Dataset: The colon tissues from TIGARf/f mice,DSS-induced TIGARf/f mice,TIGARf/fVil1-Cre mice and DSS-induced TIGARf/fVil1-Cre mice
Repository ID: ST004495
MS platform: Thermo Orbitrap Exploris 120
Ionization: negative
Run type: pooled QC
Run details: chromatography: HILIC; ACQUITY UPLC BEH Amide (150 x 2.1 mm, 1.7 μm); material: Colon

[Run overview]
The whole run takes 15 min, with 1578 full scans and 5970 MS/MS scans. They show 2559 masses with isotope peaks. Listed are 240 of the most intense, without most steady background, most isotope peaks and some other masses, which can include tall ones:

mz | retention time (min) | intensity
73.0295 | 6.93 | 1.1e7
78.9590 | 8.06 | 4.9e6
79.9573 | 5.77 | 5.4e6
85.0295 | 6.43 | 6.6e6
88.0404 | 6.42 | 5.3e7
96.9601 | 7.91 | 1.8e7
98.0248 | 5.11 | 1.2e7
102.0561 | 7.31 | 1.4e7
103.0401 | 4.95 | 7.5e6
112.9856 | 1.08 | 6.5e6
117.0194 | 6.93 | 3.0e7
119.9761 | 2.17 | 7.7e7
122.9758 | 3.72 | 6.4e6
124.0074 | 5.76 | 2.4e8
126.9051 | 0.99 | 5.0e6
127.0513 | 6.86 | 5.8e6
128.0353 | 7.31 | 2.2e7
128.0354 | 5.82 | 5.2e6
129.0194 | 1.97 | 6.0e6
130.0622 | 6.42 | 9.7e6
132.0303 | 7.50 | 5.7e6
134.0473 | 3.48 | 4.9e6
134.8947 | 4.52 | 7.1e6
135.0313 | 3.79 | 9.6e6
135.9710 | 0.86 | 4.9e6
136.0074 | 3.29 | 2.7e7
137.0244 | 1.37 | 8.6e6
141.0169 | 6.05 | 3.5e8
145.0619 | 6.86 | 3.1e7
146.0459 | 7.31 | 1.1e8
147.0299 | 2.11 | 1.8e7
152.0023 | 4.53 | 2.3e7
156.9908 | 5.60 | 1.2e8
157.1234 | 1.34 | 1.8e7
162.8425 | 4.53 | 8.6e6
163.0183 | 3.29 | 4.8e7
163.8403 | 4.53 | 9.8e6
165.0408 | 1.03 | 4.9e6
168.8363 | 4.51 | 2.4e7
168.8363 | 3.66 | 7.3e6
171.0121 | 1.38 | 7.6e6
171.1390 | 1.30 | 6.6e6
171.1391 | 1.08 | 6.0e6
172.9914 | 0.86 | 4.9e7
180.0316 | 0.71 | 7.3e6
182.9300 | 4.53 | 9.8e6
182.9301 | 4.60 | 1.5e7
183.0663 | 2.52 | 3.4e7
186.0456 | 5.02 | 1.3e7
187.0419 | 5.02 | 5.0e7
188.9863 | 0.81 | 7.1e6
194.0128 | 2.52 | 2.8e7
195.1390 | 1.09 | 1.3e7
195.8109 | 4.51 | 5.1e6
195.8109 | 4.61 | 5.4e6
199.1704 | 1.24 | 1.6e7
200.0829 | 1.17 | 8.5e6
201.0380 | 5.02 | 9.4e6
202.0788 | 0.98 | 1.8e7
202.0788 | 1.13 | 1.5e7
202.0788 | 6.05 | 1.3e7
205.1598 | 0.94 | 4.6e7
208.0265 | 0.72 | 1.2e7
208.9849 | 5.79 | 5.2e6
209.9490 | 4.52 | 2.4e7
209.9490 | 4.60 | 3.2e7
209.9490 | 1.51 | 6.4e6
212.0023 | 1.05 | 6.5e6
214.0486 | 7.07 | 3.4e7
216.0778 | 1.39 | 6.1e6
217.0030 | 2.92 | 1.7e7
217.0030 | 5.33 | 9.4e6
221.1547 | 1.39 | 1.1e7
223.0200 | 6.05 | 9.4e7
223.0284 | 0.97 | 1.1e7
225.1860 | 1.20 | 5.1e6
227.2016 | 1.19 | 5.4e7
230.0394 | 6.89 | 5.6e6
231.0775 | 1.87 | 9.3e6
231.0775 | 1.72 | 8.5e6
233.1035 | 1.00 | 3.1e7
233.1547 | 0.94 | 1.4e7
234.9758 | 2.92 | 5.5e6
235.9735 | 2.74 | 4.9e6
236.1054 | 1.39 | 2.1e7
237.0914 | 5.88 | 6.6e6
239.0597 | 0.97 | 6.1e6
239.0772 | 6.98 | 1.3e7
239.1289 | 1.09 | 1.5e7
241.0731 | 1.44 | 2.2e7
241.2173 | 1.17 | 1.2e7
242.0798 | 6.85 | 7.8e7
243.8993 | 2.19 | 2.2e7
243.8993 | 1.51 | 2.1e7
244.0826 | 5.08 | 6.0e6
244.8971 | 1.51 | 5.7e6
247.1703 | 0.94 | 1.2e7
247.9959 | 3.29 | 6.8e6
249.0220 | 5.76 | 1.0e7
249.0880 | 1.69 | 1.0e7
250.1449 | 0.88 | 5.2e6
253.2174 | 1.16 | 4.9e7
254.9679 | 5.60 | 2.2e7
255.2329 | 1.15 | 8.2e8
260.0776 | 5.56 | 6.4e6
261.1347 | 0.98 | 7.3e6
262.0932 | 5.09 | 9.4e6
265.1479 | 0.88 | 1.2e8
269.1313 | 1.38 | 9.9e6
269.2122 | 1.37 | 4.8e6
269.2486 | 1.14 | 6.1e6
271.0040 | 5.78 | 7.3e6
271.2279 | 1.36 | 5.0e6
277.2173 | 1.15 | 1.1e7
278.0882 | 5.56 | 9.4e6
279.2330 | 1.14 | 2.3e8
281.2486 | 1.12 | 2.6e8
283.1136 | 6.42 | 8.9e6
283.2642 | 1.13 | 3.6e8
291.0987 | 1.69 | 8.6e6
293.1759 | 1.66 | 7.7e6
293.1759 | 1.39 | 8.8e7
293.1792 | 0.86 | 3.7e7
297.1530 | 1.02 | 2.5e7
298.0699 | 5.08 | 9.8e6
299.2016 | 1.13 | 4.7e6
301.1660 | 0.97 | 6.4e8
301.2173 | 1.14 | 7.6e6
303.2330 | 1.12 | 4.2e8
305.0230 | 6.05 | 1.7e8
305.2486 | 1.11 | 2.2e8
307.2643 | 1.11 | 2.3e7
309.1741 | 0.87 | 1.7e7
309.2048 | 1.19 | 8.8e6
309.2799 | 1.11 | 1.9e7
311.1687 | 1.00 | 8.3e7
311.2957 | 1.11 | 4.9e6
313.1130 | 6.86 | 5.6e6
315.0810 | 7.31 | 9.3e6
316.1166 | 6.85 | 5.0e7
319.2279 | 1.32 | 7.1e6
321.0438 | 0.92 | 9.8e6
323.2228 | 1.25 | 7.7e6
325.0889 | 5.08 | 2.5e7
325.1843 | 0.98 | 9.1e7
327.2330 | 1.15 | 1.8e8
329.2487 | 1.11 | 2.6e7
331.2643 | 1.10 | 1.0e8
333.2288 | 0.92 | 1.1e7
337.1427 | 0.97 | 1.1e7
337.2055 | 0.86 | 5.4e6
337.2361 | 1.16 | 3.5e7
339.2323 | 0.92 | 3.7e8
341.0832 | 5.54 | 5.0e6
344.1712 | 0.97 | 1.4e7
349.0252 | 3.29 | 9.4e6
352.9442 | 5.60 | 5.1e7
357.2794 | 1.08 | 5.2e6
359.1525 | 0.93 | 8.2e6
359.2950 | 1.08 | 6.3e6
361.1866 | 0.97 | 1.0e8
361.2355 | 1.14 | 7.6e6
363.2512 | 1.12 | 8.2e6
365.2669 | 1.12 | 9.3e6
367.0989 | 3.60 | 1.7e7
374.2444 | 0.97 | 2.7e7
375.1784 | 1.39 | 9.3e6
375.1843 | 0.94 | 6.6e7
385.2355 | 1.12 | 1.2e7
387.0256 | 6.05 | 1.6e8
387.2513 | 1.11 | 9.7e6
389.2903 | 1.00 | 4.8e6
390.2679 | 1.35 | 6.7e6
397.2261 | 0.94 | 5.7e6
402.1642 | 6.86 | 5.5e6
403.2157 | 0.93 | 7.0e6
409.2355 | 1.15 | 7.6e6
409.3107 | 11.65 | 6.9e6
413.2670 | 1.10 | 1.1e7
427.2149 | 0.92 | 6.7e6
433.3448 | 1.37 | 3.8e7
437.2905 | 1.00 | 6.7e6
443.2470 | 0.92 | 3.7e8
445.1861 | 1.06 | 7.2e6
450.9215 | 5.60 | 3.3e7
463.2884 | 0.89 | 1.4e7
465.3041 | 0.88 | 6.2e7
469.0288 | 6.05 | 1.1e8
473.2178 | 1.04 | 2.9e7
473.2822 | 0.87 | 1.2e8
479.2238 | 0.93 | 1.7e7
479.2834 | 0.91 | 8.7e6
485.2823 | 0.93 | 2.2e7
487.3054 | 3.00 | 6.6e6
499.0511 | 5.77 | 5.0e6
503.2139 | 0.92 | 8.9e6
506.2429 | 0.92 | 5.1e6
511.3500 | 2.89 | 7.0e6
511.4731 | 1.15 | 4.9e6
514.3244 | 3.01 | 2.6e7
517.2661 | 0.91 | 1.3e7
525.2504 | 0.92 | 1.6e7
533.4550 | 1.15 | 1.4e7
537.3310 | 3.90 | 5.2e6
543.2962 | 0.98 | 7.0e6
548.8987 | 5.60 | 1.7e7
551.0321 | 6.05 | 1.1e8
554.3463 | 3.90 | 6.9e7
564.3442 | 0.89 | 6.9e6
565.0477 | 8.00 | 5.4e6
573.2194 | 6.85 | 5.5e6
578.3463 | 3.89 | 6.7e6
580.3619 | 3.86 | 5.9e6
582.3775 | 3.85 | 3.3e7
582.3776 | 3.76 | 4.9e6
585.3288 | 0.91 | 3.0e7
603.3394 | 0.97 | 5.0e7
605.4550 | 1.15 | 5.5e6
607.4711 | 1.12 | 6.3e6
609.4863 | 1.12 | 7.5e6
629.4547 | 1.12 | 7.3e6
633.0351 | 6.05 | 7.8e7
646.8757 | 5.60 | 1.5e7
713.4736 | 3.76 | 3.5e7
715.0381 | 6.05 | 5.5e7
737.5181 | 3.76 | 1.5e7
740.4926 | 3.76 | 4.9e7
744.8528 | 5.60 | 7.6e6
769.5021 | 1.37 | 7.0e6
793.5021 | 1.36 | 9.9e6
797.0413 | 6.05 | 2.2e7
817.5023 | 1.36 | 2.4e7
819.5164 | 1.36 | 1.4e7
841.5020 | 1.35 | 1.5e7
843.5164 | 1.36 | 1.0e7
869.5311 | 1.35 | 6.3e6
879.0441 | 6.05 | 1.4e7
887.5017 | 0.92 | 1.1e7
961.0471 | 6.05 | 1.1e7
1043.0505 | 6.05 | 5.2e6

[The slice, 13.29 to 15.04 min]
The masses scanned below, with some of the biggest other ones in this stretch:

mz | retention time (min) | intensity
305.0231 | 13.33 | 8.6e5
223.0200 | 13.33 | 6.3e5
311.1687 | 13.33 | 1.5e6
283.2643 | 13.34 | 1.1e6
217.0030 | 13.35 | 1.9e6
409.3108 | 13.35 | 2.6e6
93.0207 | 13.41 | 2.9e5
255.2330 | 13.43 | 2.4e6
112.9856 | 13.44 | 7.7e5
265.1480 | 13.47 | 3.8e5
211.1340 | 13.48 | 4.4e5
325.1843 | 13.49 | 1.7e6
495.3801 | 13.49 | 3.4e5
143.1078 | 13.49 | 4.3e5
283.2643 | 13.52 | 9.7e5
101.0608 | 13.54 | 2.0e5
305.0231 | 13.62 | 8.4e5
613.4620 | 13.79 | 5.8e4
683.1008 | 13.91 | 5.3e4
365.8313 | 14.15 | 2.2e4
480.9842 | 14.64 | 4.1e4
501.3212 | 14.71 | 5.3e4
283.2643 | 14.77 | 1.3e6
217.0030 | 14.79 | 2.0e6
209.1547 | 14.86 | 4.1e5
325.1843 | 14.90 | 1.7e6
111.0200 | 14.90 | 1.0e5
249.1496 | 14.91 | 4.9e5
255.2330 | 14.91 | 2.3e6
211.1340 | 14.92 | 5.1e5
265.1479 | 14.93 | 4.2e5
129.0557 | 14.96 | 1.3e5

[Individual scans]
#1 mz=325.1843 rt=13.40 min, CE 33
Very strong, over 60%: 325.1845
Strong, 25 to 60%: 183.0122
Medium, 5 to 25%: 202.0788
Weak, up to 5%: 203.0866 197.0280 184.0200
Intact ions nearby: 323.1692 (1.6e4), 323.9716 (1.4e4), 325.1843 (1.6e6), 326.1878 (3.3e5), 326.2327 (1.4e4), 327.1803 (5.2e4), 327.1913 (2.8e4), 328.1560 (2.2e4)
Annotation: Tentatively 4-dodecan-6-ylbenzenesulfonic acid, CCCCCCC(CCCCC)c1ccc(S(=O)(=O)O)cc1 or a related isomer (C18H30O3S, [M-H]-). (p = 0.51). Class: Benzene and substituted derivatives.
Assigned peaks: 183.0122: C8H7O3S- (loss of C10H22); 197.0280: C9H9O3S- (loss of C9H20); 325.1845: C18H29O3S- (precursor)

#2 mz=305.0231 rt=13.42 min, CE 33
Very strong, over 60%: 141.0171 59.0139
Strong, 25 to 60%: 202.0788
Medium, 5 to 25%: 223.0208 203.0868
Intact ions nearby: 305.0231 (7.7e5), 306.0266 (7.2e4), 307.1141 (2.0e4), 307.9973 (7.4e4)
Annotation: Likely salt cluster ion: C8H12O8Na3-. (p = 0.97)

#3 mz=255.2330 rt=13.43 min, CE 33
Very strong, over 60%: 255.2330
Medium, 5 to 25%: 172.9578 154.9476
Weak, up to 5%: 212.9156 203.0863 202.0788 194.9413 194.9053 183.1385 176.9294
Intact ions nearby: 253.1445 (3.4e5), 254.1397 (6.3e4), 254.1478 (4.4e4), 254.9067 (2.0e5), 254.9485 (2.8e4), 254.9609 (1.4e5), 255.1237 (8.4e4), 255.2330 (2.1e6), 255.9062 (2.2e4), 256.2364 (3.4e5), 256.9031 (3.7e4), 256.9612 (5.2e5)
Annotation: Ion C16H31O2-, likely [M-H]- of C16H32O2; structure open.

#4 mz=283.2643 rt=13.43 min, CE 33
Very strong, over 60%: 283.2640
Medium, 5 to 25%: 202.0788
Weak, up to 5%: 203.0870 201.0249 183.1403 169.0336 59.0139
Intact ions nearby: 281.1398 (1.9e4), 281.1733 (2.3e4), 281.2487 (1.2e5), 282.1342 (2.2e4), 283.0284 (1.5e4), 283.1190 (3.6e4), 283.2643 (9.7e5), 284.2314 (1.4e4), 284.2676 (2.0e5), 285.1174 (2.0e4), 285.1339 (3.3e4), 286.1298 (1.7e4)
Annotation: Ion C18H35O2-, likely [M-H]- of C18H36O2; structure open.

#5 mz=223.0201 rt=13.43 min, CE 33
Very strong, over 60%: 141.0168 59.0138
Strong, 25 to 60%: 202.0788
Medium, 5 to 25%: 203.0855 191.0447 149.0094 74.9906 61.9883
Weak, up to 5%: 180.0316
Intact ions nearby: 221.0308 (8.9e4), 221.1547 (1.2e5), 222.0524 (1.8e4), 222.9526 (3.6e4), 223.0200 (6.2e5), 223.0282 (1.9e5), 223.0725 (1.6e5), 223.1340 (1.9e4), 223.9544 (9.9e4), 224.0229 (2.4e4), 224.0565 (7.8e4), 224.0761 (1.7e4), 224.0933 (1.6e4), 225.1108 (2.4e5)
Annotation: Likely salt cluster ion: C6H9O6Na2-. (p = 0.97)

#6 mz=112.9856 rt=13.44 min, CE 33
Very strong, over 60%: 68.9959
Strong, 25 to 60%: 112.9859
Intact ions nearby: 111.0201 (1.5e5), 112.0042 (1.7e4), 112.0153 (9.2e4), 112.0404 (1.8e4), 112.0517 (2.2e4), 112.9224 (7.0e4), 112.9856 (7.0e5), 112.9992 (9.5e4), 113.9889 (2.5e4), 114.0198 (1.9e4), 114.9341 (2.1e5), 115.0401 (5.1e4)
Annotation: [M-H]- of C2HF3O2, probably Trifluoroacetic acid, O=C(O)C(F)(F)F. (p = 0.77). Class: Carboxylic acids and derivatives. A better scan would help confirm this.
Candidates for C2HF3O2 [M-H]-, with the chance of each: 0.77 Trifluoroacetic acid, O=C(O)C(F)(F)F; 0.23 none of these
Assigned peaks: 68.9959: CF3- (loss of CO2); 112.9859: C2F3O2- (precursor)

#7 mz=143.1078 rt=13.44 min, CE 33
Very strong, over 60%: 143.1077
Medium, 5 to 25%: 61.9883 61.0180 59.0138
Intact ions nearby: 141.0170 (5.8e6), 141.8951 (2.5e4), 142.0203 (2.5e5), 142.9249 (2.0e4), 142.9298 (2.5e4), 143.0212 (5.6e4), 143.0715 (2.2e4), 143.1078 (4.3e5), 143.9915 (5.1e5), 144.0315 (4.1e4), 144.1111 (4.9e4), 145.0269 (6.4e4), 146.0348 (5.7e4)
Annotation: The ion is C8H15O2-.

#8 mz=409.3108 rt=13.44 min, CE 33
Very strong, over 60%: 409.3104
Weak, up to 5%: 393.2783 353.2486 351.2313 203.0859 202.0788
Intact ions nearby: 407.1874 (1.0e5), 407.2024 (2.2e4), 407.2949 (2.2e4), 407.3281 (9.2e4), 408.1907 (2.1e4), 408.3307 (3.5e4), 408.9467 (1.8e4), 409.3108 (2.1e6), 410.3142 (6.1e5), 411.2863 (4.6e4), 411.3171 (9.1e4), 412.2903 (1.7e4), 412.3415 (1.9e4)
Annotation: Ion C28H41O2-, likely [M-H]- of C28H42O2; structure open.

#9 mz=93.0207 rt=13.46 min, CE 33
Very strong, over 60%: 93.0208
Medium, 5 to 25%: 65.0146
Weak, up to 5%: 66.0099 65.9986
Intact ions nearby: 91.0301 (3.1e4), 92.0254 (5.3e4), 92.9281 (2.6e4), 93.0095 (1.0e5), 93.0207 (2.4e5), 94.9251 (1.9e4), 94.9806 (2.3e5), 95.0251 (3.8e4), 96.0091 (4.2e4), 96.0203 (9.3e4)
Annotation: Ion C3HN4-, likely [M-H]- of C3H2N4; structure open.

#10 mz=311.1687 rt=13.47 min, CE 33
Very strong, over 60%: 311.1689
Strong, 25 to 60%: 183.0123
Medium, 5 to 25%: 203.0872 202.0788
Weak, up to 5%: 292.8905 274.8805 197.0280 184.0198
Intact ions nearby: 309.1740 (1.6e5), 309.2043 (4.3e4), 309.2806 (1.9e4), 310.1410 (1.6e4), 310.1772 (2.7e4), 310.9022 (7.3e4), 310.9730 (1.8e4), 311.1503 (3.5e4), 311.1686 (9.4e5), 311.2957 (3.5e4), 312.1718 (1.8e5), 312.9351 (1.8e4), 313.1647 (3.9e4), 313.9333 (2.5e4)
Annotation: Ion C17H27O3S-, likely [M-H]- of C17H28O3S; structure open.

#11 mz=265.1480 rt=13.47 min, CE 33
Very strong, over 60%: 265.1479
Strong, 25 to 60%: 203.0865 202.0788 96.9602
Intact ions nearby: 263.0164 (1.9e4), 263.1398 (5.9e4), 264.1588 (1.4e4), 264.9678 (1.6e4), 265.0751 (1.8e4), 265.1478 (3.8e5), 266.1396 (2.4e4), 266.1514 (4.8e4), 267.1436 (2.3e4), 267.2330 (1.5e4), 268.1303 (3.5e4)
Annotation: The ion is C12H25O4S-.

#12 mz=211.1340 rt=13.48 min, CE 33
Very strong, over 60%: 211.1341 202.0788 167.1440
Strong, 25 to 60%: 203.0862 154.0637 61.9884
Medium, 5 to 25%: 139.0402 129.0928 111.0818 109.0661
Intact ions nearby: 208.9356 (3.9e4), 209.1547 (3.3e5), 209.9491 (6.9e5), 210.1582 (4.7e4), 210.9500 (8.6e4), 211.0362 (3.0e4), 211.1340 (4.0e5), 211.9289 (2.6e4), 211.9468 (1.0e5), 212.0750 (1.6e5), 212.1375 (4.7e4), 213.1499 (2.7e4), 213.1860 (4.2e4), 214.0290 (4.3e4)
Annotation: The ion is C12H19O3-.

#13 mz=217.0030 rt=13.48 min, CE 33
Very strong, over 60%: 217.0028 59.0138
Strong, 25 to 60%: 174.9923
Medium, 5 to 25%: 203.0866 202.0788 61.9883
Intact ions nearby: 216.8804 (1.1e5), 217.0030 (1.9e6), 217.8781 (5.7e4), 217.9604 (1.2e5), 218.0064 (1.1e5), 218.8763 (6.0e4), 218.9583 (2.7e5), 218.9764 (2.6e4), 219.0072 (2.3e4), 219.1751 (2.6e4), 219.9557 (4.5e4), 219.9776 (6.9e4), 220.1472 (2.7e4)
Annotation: Mass differences fit C2H2O to 174.9923. Fragments with one fitting formula: 59.0138 C2H3O2-.

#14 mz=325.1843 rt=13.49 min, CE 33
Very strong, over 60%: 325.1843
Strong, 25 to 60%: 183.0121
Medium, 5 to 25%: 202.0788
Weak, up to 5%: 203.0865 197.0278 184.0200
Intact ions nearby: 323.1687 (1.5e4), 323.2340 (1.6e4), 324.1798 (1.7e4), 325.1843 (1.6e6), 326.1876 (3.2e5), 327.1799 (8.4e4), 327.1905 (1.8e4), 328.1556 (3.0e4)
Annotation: Tentatively 4-dodecan-6-ylbenzenesulfonic acid, CCCCCCC(CCCCC)c1ccc(S(=O)(=O)O)cc1 or a related isomer (C18H30O3S, [M-H]-). (p = 0.51). Class: Benzene and substituted derivatives.
Assigned peaks: 183.0121: C8H7O3S- (loss of C10H22); 197.0278: C9H9O3S- (loss of C9H20); 325.1843: C18H29O3S- (precursor)

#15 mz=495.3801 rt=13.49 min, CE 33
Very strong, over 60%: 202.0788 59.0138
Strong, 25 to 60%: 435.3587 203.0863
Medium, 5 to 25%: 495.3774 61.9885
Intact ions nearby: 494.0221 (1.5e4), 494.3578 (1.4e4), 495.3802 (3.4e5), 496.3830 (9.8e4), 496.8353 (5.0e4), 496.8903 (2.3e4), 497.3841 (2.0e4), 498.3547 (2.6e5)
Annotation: Mass differences fit C2H4O2 to 435.3587. Fragments with one fitting formula: 59.0138 C2H3O2-.

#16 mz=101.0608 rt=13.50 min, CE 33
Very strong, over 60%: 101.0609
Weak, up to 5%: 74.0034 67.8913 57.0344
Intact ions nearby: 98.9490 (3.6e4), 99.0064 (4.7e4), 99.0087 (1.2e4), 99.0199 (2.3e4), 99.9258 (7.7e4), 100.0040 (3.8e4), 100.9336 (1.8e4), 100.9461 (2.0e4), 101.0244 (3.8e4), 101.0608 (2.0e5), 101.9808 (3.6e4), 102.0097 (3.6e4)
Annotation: Ion C5H9O2-, likely [M-H]- of C5H10O2; structure open.

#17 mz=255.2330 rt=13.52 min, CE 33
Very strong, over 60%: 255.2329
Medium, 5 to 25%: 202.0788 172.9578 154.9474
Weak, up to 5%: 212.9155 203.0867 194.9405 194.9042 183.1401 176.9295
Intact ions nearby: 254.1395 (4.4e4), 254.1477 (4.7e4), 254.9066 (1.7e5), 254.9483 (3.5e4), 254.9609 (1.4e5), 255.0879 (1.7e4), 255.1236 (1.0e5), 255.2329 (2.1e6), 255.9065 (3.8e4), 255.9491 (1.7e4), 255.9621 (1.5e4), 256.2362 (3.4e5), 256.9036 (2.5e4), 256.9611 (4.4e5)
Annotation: Ion C16H31O2-, likely [M-H]- of C16H32O2; structure open.

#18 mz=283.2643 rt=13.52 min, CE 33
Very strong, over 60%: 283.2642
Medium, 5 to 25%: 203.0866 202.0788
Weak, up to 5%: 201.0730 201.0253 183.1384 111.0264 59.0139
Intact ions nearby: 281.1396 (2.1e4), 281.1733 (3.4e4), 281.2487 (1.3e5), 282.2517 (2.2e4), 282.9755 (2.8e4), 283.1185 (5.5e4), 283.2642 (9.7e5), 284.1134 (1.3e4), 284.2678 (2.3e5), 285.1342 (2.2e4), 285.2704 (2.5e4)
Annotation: Ion C18H35O2-, likely [M-H]- of C18H36O2; structure open.

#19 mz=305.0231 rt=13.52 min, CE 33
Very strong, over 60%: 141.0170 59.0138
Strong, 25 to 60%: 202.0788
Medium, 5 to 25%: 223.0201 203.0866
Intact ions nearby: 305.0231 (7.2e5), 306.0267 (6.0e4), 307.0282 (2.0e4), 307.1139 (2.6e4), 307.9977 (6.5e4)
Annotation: Likely salt cluster ion: C8H12O8Na3-. (p = 0.97)

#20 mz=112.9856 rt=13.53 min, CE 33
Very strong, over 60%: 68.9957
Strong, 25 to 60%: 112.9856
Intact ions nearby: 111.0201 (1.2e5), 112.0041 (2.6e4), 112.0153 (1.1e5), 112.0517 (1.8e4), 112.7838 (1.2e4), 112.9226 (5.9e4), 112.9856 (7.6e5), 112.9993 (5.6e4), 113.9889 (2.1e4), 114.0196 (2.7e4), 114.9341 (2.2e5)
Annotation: [M-H]- of C2HF3O2, probably Trifluoroacetic acid, O=C(O)C(F)(F)F. (p = 0.77). Class: Carboxylic acids and derivatives. A better scan would help confirm this.
Candidates for C2HF3O2 [M-H]-, with the chance of each: 0.77 Trifluoroacetic acid, O=C(O)C(F)(F)F; 0.23 none of these
Assigned peaks: 68.9957: CF3- (loss of CO2); 112.9856: C2F3O2- (precursor)

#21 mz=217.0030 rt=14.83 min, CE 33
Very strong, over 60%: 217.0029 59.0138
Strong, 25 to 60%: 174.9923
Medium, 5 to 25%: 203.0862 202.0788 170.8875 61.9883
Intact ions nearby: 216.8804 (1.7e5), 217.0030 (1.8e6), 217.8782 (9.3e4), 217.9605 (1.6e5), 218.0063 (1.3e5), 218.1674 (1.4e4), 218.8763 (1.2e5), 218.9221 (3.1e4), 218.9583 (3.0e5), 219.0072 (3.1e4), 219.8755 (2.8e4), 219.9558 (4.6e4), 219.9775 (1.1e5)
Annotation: Mass differences fit C2H2O to 174.9923. Fragments with one fitting formula: 59.0138 C2H3O2-.

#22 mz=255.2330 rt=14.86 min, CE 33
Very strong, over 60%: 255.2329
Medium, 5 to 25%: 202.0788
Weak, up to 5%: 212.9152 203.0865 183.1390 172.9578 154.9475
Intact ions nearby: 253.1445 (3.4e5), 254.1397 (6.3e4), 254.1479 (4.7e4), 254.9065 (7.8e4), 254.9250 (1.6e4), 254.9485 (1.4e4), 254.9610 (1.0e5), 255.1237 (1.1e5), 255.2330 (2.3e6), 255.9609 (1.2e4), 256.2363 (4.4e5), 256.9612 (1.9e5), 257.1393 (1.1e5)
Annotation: Ion C16H31O2-, likely [M-H]- of C16H32O2; structure open.

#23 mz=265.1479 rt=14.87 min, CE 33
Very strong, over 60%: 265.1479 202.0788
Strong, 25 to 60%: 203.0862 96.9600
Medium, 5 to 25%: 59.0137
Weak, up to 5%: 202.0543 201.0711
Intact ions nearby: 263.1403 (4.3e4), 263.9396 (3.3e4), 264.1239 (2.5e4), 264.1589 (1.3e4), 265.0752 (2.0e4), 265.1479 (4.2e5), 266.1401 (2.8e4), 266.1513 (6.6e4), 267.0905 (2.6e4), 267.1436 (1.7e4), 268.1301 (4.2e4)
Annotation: The ion is C12H25O4S-.

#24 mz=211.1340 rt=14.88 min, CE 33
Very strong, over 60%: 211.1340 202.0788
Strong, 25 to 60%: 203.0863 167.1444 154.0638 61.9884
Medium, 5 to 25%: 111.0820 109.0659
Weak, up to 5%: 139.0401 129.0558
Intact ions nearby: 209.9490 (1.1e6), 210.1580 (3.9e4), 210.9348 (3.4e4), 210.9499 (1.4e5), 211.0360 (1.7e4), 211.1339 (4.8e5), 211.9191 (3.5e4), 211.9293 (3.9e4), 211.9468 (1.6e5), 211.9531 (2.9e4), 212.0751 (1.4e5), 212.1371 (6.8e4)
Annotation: The ion is C12H19O3-.

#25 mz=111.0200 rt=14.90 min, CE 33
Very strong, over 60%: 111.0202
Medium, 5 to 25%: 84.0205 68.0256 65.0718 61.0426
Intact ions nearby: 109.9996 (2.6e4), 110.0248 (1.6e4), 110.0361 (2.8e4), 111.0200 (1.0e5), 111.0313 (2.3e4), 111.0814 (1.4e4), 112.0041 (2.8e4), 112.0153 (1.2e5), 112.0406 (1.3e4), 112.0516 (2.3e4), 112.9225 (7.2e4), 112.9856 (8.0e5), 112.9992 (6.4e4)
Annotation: Best ion formula, uncertain: C4H3N2O2-.

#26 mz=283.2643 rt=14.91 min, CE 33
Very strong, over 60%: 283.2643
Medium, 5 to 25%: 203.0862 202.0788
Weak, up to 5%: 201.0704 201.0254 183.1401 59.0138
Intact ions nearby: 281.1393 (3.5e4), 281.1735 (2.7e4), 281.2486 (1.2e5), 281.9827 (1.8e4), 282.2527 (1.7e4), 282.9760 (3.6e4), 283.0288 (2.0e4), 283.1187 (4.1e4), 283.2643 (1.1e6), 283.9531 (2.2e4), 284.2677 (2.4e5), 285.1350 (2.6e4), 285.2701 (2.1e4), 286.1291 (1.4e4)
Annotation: Ion C18H35O2-, likely [M-H]- of C18H36O2; structure open.

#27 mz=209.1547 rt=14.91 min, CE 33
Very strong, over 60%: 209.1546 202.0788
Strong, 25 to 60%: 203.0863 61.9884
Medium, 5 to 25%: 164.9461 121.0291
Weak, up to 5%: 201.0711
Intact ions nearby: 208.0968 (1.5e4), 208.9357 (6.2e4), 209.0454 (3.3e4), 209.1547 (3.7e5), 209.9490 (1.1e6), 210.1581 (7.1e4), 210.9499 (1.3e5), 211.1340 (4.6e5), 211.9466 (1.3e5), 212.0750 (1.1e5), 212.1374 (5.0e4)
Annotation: The ion is C13H21O2-. Possibly formed in the source. Much of the strong signal is not assigned to this ion.

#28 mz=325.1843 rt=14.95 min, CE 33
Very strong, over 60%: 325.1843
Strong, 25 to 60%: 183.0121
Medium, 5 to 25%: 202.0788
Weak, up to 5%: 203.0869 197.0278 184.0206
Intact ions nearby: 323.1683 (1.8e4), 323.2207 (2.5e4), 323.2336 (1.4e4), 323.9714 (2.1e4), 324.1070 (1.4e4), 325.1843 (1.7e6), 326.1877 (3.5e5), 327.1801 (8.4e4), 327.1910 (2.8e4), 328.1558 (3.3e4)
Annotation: Tentatively 4-dodecan-6-ylbenzenesulfonic acid, CCCCCCC(CCCCC)c1ccc(S(=O)(=O)O)cc1 or a related isomer (C18H30O3S, [M-H]-). (p = 0.52). Class: Benzene and substituted derivatives.
Assigned peaks: 183.0121: C8H7O3S- (loss of C10H22); 197.0278: C9H9O3S- (loss of C9H20); 325.1843: C18H29O3S- (precursor)

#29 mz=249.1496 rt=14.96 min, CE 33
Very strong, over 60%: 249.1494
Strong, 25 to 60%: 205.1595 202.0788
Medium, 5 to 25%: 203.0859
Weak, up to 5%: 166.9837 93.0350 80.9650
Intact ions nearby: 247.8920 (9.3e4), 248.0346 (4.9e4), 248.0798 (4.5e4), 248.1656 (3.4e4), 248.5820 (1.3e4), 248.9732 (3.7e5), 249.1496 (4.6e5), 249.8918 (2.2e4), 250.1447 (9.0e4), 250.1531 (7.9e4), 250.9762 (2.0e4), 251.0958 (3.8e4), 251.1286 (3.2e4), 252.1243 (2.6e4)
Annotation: Ion C15H21O3-, likely [M-H]- of C15H22O3; structure open.

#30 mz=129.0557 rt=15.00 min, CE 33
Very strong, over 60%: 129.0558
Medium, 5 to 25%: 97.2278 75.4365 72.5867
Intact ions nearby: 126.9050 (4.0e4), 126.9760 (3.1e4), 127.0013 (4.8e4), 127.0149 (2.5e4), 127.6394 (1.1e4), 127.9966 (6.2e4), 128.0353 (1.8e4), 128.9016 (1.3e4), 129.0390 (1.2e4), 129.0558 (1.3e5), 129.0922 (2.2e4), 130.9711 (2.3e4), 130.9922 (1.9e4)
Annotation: The ion is C6H9O3-. A better scan would help confirm this.

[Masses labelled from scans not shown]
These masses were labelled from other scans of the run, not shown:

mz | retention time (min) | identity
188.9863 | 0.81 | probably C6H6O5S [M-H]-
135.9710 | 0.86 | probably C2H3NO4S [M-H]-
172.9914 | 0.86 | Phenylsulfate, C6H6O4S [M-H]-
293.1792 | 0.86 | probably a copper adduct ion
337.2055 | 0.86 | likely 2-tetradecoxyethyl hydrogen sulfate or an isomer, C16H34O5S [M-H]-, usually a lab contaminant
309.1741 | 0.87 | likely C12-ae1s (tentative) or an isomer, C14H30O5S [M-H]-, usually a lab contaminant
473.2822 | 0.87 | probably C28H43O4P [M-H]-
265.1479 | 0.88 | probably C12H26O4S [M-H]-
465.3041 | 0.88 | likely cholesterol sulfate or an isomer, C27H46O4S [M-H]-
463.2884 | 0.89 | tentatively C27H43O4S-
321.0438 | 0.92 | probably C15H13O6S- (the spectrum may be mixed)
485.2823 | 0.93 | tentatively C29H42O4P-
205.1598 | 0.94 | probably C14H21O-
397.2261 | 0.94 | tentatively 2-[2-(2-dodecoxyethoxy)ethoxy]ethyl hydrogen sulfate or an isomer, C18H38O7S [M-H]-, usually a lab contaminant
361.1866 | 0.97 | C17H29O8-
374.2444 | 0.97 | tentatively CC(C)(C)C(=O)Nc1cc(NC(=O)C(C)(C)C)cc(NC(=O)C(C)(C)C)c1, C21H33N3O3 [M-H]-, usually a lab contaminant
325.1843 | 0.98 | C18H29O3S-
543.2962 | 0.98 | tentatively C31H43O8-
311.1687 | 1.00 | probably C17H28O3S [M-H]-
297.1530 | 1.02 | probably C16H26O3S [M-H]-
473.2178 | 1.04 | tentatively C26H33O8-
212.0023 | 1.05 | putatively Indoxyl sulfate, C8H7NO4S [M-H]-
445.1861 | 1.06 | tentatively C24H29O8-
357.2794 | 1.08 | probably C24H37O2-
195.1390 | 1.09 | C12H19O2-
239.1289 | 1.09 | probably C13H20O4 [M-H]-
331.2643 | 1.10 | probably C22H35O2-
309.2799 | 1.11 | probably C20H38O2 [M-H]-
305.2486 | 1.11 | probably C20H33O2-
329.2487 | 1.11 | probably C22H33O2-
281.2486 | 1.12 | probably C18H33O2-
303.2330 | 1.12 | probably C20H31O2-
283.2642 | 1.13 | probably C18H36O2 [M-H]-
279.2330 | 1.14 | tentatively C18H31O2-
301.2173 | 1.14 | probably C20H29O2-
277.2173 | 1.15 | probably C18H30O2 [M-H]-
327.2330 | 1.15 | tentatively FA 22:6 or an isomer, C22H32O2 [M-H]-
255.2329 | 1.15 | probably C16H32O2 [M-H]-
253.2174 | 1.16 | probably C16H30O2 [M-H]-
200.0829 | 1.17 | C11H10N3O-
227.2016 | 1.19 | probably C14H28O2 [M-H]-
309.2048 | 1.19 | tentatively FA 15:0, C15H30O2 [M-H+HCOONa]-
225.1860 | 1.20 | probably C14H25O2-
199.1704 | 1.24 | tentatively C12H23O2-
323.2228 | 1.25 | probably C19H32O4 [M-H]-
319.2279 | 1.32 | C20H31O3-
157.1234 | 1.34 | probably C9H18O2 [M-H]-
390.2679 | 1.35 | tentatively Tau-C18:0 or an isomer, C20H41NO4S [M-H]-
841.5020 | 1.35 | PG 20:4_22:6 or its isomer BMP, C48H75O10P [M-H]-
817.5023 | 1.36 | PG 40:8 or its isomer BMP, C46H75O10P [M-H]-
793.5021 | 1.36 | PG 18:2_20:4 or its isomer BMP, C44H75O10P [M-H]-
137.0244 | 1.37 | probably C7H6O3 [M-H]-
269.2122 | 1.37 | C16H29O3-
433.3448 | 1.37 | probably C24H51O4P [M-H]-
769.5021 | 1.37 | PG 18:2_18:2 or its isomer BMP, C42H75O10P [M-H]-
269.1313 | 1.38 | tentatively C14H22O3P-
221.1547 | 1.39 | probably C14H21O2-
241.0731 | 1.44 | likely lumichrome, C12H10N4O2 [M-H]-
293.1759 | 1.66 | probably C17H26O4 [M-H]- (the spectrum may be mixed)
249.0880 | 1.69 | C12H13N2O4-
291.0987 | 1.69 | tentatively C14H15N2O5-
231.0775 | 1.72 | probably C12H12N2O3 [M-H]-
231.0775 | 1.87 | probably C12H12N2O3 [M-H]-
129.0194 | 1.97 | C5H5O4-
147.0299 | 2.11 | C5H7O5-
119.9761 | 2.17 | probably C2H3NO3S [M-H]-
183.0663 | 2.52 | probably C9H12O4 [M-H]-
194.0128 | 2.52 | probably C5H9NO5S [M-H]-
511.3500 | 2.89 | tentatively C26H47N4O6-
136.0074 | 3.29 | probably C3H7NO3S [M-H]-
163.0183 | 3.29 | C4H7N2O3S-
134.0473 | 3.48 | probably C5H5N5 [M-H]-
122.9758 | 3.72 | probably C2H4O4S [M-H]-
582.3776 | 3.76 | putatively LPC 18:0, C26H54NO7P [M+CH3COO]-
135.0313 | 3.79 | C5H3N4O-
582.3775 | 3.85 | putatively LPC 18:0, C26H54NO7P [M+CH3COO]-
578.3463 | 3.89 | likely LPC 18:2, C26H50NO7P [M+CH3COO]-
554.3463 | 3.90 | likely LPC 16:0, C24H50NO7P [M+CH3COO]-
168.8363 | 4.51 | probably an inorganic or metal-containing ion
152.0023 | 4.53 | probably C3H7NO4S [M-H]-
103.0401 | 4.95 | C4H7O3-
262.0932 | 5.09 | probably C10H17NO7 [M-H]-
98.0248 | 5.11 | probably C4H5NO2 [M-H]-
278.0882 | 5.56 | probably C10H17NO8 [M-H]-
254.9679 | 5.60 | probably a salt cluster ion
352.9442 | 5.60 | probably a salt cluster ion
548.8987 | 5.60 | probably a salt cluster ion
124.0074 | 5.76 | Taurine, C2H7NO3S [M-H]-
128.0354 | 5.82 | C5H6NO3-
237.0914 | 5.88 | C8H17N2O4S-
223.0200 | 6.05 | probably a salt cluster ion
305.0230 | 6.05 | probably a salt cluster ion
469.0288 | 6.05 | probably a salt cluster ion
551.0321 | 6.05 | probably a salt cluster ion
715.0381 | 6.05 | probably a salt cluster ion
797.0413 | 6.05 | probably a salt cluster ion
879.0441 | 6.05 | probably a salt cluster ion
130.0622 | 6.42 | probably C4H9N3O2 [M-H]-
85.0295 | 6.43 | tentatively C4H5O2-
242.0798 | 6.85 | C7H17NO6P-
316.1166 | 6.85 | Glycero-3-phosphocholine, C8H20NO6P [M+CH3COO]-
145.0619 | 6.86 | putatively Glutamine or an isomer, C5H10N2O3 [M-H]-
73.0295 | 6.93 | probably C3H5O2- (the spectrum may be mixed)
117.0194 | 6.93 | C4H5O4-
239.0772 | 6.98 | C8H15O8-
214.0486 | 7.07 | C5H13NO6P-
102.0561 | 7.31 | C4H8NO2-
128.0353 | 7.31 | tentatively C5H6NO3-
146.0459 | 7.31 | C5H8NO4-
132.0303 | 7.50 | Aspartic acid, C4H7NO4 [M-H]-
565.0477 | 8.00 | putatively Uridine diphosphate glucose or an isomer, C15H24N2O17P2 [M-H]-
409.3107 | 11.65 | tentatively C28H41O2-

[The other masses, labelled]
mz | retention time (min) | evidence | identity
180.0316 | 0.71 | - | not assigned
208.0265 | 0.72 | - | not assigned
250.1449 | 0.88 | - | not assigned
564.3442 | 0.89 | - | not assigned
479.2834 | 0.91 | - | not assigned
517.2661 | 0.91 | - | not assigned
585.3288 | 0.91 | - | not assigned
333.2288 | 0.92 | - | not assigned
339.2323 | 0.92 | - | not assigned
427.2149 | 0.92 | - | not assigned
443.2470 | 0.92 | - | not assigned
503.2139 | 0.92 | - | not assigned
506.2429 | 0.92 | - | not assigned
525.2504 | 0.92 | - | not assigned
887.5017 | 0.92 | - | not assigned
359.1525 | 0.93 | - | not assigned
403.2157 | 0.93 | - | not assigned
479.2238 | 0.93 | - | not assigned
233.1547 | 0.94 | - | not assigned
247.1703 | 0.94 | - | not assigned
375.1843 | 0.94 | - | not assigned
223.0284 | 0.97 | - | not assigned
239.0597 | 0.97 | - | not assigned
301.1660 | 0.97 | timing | probably [M-H]- of the molecule that gives 361.1866 (C15H26O6)
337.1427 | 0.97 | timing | probably [M+Cl]- of the molecule that gives 361.1866 (C15H26O6)
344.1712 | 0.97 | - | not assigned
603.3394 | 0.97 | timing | probably [2M-H]- of the molecule that gives 361.1866 (C15H26O6)
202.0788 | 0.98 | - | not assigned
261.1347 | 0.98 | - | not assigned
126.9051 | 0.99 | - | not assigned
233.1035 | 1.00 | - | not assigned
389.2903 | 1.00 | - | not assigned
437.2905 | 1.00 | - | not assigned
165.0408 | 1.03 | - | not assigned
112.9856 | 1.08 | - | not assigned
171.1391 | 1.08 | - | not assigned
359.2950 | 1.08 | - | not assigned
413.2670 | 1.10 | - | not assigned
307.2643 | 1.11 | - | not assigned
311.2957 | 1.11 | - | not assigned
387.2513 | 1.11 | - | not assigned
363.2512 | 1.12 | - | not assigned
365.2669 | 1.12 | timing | probably [M-H+CH3COONa]- of the molecule that gives 283.2642 (C18H36O2)
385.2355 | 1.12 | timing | probably [M-H+CH3COONa]- of the molecule that gives 303.2330 (C20H32O2)
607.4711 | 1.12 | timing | probably [2M-H]- of the molecule that gives 303.2330 (C20H32O2)
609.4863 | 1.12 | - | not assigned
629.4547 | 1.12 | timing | probably [2M+Na-2H]- of the molecule that gives 303.2330 (C20H32O2)
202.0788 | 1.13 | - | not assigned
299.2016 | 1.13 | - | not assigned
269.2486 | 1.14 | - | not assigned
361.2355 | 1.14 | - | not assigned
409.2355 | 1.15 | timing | probably [M-H+CH3COONa]- of the molecule that gives 327.2330 (tentatively FA 22:6 or an isomer)
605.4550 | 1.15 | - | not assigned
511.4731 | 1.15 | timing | probably [2M-H]- of the molecule that gives 255.2329 (C16H32O2)
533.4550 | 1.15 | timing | probably [2M+Na-2H]- of the molecule that gives 255.2329 (C16H32O2)
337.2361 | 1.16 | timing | probably [M-H+CH3COONa]- of the molecule that gives 255.2329 (C16H32O2)
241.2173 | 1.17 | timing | probably [M-H]- of the molecule that gives 309.2048 (tentatively FA 15:0)
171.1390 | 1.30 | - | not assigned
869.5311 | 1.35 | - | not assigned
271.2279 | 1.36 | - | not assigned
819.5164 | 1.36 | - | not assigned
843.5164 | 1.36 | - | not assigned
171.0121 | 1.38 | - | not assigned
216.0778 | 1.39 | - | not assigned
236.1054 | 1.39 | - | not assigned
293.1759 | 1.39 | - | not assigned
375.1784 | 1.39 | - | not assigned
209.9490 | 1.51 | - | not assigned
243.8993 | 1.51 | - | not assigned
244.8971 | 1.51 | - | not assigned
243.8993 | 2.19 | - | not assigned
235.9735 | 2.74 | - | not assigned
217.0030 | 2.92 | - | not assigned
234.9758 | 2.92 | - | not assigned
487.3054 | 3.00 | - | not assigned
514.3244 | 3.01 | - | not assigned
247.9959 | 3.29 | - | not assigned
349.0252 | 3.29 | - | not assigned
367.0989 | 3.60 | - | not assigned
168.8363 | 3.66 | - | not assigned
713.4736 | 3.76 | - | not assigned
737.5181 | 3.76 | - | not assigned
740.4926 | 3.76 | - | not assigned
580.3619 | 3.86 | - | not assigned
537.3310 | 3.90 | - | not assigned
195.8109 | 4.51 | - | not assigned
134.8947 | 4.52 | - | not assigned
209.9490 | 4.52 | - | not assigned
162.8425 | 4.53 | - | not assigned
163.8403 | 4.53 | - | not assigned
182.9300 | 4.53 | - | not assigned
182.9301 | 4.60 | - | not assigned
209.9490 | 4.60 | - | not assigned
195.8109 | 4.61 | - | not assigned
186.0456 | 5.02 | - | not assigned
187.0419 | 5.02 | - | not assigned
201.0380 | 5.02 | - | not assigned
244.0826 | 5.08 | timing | probably [M-H-H2O]- of the molecule that gives 262.0932 (C10H17NO7)
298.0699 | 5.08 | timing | probably [M+Cl]- of the molecule that gives 262.0932 (C10H17NO7)
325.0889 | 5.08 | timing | probably [M+NO3]- of the molecule that gives 262.0932 (C10H17NO7)
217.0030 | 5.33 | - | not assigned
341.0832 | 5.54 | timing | probably [M+NO3]- of the molecule that gives 278.0882 (C10H17NO8)
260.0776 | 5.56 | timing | probably [M-H-H2O]- of the molecule that gives 278.0882 (C10H17NO8)
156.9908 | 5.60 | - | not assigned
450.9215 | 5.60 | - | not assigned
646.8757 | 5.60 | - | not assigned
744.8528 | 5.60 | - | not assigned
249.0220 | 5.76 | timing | probably [2M-H]- of the molecule that gives 124.0074 (Taurine)
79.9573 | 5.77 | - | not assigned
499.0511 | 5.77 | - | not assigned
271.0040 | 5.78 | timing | probably [2M+Na-2H]- of the molecule that gives 124.0074 (Taurine)
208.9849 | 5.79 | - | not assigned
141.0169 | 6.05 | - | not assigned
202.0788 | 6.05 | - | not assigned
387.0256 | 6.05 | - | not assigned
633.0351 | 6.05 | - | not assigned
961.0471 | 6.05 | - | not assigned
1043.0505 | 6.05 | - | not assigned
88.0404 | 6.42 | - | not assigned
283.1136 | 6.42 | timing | probably [2M+Na-2H]- of the molecule that gives 130.0622 (C4H9N3O2)
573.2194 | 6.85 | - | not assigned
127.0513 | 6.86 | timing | probably [M-H-H2O]- of the molecule that gives 145.0619 (putatively Glutamine or an isomer)
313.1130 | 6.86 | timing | probably [2M+Na-2H]- of the molecule that gives 145.0619 (putatively Glutamine or an isomer)
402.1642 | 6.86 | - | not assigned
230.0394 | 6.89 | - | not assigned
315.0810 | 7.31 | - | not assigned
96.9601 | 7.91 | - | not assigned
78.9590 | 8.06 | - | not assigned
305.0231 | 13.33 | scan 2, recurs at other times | probably a salt cluster ion (perhaps background, or a peak's tail)
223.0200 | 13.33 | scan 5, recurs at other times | probably a salt cluster ion (perhaps background, or a peak's tail)
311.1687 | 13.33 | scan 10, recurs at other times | probably C17H28O3S [M-H]- (perhaps background, or a peak's tail)
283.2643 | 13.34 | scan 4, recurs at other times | probably C18H36O2 [M-H]- (perhaps background, or a peak's tail)
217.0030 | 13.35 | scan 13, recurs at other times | not assigned (perhaps background, or a peak's tail)
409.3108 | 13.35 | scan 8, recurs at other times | probably C28H42O2 [M-H]- (perhaps background, or a peak's tail)
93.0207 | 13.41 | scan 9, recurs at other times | probably C3H2N4 [M-H]- (perhaps background, or a peak's tail)
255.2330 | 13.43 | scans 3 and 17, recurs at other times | probably C16H32O2 [M-H]- (perhaps background, or a peak's tail)
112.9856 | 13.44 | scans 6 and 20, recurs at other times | likely Trifluoroacetic acid, C2HF3O2 [M-H]-, usually a lab contaminant (perhaps background, or a peak's tail)
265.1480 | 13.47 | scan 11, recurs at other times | probably C12H25O4S- (perhaps background, or a peak's tail)
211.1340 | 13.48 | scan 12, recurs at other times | probably C12H19O3- (perhaps background, or a peak's tail)
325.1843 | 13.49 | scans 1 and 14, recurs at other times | tentatively 4-dodecan-6-ylbenzenesulfonic acid or an isomer, C18H30O3S [M-H]-, usually a lab contaminant (perhaps background, or a peak's tail)
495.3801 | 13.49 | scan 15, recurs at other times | not assigned (perhaps background, or a peak's tail)
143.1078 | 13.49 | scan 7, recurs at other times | probably C8H15O2- (perhaps background, or a peak's tail)
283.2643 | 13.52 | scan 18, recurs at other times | probably C18H36O2 [M-H]- (perhaps background, or a peak's tail)
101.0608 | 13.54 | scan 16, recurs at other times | probably C5H10O2 [M-H]- (perhaps background, or a peak's tail)
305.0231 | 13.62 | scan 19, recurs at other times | probably a salt cluster ion (perhaps background, or a peak's tail)
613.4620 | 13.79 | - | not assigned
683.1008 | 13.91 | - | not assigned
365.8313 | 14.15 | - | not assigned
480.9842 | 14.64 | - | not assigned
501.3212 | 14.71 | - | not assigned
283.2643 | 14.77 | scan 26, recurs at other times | probably C18H36O2 [M-H]- (perhaps background, or a peak's tail)
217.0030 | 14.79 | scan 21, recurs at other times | not assigned (perhaps background, or a peak's tail)
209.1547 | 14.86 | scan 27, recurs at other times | probably C13H21O2- (the spectrum may be mixed) (perhaps background, or a peak's tail)
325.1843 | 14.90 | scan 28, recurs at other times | tentatively 4-dodecan-6-ylbenzenesulfonic acid or an isomer, C18H30O3S [M-H]-, usually a lab contaminant (perhaps background, or a peak's tail)
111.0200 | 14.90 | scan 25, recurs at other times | tentatively C4H3N2O2- (perhaps background, or a peak's tail)
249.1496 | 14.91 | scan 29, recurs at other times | probably C15H22O3 [M-H]- (perhaps background, or a peak's tail)
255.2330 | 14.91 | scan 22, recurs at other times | probably C16H32O2 [M-H]- (perhaps background, or a peak's tail)
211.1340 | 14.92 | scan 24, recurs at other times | probably C12H19O3- (perhaps background, or a peak's tail)
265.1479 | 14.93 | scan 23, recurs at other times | probably C12H25O4S- (perhaps background, or a peak's tail)
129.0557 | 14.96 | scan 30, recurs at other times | probably C6H9O3- (perhaps background, or a peak's tail)

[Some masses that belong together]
- At 0.97 min, 4 masses probably come from one molecule, C15H26O6: 361.1866 [M+CH3COO]-, 301.1660 [M-H]-, 337.1427 [M+Cl]- and 603.3394 [2M-H]-.
- At 1.12 min, 4 masses probably come from one molecule, C20H32O2: 303.2330 [M-H]-, 385.2355 [M-H+CH3COONa]-, 607.4711 [2M-H]- and 629.4547 [2M+Na-2H]-.
- At 1.13 min, 2 masses probably come from one molecule, C18H36O2: 283.2642 [M-H]- and 365.2669 [M-H+CH3COONa]-.
- At 1.15 min, 2 masses probably come from one molecule, tentatively FA 22:6 or an isomer (C22H32O2): 327.2330 [M-H]- and 409.2355 [M-H+CH3COONa]-.
- At 1.15 min, 4 masses probably come from one molecule, C16H32O2: 255.2329 [M-H]-, 337.2361 [M-H+CH3COONa]-, 511.4731 [2M-H]- and 533.4550 [2M+Na-2H]-.
- At 1.19 min, 2 masses probably come from one molecule, tentatively FA 15:0 (C15H30O2): 309.2048 [M-H+HCOONa]- and 241.2173 [M-H]-.
- At 5.09 min, 4 masses probably come from one molecule, C10H17NO7: 262.0932 [M-H]-, 298.0699 [M+Cl]-, 325.0889 [M+NO3]- and 244.0826 [M-H-H2O]-.
- At 5.56 min, 3 masses probably come from one molecule, C10H17NO8: 278.0882 [M-H]-, 341.0832 [M+NO3]- and 260.0776 [M-H-H2O]-.
- At 5.76 min, 3 masses probably come from one molecule, Taurine (C2H7NO3S): 124.0074 [M-H]-, 249.0220 [2M-H]- and 271.0040 [2M+Na-2H]-.
- At 6.42 min, 2 masses probably come from one molecule, C4H9N3O2: 130.0622 [M-H]- and 283.1136 [2M+Na-2H]-.
- At 6.86 min, 3 masses probably come from one molecule, putatively Glutamine or an isomer (C5H10N2O3): 145.0619 [M-H]-, 127.0513 [M-H-H2O]- and 313.1130 [2M+Na-2H]-.